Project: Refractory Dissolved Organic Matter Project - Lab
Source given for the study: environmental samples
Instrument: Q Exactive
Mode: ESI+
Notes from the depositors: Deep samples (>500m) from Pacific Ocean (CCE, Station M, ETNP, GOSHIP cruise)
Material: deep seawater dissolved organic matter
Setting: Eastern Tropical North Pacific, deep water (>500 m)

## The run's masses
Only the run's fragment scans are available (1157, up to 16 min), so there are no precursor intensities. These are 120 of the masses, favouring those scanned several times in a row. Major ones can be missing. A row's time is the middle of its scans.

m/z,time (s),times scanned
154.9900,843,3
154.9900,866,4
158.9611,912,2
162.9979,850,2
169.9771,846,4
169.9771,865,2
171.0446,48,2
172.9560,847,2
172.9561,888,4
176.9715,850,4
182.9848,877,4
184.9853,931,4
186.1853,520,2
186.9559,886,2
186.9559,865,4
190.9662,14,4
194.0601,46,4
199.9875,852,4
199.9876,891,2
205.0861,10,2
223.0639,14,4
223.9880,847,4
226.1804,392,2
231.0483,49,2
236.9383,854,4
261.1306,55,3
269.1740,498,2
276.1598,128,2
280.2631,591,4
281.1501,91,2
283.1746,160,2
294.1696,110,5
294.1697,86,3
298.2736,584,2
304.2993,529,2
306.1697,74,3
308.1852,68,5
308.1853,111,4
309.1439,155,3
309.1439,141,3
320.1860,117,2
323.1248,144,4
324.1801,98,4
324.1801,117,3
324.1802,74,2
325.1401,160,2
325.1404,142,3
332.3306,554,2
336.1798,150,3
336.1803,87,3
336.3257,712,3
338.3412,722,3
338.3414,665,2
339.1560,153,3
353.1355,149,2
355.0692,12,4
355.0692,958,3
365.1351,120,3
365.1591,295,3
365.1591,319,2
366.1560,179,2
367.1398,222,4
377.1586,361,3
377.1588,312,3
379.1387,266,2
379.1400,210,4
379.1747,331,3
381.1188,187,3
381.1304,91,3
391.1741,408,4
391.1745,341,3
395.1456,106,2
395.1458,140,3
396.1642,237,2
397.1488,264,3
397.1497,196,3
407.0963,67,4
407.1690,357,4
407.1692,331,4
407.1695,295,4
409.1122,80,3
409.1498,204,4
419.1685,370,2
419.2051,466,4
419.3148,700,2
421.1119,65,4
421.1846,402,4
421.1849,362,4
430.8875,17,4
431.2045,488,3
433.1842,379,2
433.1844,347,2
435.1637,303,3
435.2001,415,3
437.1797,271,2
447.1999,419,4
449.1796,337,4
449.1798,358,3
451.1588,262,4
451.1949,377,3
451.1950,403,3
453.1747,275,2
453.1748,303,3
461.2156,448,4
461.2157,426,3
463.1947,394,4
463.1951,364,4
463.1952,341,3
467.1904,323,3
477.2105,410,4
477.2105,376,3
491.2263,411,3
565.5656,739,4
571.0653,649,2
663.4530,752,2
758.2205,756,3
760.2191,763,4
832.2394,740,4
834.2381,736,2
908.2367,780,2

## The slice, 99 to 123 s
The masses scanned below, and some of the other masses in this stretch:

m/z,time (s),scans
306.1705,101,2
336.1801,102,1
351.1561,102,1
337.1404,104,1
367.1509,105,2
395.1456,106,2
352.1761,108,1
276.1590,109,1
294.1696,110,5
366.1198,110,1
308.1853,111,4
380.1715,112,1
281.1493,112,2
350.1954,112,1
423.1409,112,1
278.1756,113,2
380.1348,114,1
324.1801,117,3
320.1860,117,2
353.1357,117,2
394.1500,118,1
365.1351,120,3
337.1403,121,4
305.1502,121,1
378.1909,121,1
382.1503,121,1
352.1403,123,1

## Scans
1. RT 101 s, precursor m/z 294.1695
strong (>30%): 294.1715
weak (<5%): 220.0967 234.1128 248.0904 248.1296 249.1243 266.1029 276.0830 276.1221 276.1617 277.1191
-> Likely metal adduct ion. This scan alone may not settle the call. Estimated probability 0.70.

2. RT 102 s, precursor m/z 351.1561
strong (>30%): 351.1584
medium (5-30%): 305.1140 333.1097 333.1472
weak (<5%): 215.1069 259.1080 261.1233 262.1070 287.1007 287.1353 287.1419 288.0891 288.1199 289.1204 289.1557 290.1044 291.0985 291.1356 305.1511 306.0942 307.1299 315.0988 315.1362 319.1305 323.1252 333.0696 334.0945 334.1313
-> Precursor loses C2H4 to 323.1252, CH2O2 to 305.1511, C2H6O to 305.1140, C2H4O2 to 291.1356. No confident formula. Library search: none.

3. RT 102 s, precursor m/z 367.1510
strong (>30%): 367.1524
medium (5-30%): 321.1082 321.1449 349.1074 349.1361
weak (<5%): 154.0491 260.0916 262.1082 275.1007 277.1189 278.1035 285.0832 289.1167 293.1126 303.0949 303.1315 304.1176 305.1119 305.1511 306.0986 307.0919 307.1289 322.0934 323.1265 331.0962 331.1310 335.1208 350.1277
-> Precursor loses C2H7N to 322.0934, CH2O2 to 321.1449, C2H6O to 321.1082, C2H4O2 to 307.1289. Low-mass fragments fit 154.0491 C7H8NO3+. No confident formula. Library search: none.

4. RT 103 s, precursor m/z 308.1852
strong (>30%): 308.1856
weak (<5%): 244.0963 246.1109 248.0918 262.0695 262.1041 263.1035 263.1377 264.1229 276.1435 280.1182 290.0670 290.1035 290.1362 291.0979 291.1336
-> Likely metal adduct ion. This scan alone may not settle the call. Estimated probability 0.78.

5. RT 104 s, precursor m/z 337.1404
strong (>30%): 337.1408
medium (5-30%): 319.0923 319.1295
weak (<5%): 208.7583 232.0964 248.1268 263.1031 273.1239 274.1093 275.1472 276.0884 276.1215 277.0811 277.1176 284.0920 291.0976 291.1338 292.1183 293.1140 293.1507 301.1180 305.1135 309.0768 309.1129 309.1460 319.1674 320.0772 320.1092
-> Precursor loses H2O to 319.1295, CH3NO to 292.1183, CH2O2 to 291.1338, C2H6O to 291.0976. No confident formula. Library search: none.

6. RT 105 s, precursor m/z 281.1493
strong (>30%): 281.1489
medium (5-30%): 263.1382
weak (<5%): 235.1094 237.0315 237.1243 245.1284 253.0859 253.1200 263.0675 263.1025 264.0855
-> Ion formula probably C14H21N2O4+. Another ion of the same compound would help confirm this. Estimated probability 0.79.
Peaks:
245.1284 = C14H17N2O2+ (2 H2O lost)
263.1382 = C14H19N2O3+ (H2O lost)
281.1489 = precursor

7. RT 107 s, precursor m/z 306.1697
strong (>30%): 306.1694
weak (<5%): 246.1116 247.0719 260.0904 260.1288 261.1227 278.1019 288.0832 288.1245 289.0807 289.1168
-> Ion formula probably C17H24NO4+. This scan alone may not settle the call.

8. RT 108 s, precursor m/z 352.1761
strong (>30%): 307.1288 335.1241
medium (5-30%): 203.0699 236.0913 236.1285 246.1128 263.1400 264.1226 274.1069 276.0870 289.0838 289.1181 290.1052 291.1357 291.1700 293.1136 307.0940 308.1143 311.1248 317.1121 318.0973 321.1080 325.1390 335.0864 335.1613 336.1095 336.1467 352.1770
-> Likely metal adduct ion. This scan alone may not settle the call. Estimated probability 0.80.

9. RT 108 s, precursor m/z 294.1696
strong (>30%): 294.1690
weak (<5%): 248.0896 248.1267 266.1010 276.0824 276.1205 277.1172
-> Likely metal adduct ion. This scan alone may not settle the call. Estimated probability 0.70.

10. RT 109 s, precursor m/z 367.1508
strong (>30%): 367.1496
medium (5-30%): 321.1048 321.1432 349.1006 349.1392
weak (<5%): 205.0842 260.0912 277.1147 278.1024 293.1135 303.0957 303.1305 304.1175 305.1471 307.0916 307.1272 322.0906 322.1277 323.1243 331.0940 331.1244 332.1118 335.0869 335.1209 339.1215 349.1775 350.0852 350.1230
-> Precursor loses NH3 to 350.1230, H2O to 349.1392. No confident formula. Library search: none.

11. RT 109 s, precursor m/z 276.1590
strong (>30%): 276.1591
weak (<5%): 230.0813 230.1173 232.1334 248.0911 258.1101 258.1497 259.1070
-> Ion formula probably C16H22NO3+. This spectrum alone may not be enough to confirm it.

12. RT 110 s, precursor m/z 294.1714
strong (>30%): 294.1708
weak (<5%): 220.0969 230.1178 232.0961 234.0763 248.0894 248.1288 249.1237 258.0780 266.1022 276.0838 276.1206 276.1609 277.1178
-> Precursor loses H2O to 276.1609, C2H6O to 248.1288. No confident formula. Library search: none.

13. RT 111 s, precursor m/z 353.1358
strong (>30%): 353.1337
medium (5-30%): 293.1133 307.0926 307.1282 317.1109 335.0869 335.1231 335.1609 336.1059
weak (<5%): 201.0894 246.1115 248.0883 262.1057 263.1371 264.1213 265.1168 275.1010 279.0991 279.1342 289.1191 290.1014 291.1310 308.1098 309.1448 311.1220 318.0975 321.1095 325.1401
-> Precursor loses CH4O to 321.1095, C2H6O to 307.0926, C2H4O2 to 293.1133, CH2O2 + H2O to 289.1191. No confident formula. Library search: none.

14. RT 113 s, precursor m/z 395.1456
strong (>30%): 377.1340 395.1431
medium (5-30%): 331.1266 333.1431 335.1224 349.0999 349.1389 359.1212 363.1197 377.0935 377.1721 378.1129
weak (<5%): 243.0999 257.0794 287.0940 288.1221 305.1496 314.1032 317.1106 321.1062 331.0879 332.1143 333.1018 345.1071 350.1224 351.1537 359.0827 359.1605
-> Precursor loses H2O to 377.1340, CH4O to 363.1197, CH2O2 to 349.1389. No confident formula. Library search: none.

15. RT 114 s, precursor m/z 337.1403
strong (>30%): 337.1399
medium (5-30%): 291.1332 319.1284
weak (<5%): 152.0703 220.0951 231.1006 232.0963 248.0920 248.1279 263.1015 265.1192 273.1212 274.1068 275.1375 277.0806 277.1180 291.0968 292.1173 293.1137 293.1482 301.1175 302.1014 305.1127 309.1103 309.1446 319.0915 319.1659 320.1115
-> Ion formula probably C16H21N2O6+. Estimated probability 0.85.
Peaks:
152.0703 = C8H10NO2+
220.0951 = C12H14NO3+
231.1006 = C14H15O3+
232.0963 = C13H14NO3+
248.1279 = C14H18NO3+ (C2H3NO3 lost)
263.1015 = C13H15N2O4+ (C3H6O2 lost)
273.1212 = C15H17N2O3+ (CH2O2 + H2O lost)
274.1068 = C15H16NO4+ (CH5NO2 lost)
275.1375 = C15H19N2O3+ (CH2O3 lost)
277.0806 = C13H13N2O5+ (C3H8O lost)
277.1180 = C14H17N2O4+ (C2H4O2 lost)
291.0968 = C14H15N2O5+ (C2H6O lost)
291.1332 = C15H19N2O4+ (CH2O2 lost)
292.1173 = C15H18NO5+ (CH3NO lost)
293.1482 = C15H21N2O4+ (CO2 lost)
301.1175 = C16H17N2O4+ (2 H2O lost)
302.1014 = C16H16NO5+ (H2O + NH3 lost)
305.1127 = C15H17N2O5+ (CH4O lost)
309.1446 = C15H21N2O5+ (CO lost)
319.1284 = C16H19N2O5+ (H2O lost)
320.1115 = C16H18NO6+ (NH3 lost)
337.1399 = precursor

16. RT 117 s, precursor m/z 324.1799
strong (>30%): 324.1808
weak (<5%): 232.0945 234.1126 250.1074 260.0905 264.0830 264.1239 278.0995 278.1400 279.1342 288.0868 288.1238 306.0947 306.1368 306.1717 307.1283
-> Ion formula probably C17H26NO5+. This spectrum alone may not be enough to confirm it.

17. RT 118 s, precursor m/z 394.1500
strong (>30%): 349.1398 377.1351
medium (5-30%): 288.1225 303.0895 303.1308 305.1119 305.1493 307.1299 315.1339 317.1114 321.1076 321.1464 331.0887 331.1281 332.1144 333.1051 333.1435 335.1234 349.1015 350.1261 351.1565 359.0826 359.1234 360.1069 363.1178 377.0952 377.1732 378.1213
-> No confident formula. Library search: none.

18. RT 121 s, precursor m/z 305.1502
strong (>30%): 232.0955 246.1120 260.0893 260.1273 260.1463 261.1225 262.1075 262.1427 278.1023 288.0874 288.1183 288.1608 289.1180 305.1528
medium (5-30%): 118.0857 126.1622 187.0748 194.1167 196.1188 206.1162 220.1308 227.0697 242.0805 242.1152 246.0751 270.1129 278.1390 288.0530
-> Precursor loses HCN to 278.1390, H2O + NH3 to 270.1129, CH3NO to 260.1273. Low-mass fragments fit 118.0857 C5H12NO2+. No confident formula. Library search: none.

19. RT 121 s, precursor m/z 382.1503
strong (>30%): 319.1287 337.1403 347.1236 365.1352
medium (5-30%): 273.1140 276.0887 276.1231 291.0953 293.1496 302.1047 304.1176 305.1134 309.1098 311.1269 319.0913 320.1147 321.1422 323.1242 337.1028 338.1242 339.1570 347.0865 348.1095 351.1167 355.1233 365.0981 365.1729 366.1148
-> Likely metal adduct ion. Estimated probability 0.73.

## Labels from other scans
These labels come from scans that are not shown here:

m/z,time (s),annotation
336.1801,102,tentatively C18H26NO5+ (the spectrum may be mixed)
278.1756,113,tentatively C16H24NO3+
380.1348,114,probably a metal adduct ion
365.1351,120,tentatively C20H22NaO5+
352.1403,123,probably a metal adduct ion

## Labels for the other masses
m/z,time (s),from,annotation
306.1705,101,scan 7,tentatively C17H24NO4+
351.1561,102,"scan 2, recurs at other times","unknown (perhaps background, or a peak's tail)"
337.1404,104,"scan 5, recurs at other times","unknown (perhaps background, or a peak's tail)"
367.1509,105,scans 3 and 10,unknown
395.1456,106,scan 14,unknown
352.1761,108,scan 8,probably a metal adduct ion
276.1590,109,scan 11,tentatively C16H22NO3+
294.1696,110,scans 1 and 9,probably a metal adduct ion
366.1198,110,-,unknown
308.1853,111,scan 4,probably a metal adduct ion
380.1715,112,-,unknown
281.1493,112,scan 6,tentatively C14H21N2O4+
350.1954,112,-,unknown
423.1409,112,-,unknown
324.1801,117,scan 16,tentatively C17H26NO5+
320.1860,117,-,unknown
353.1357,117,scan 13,unknown
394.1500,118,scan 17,unknown
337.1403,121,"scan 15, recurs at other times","tentatively C16H21N2O6+ (perhaps background, or a peak's tail)"
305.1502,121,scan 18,unknown
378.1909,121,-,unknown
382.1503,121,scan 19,probably a metal adduct ion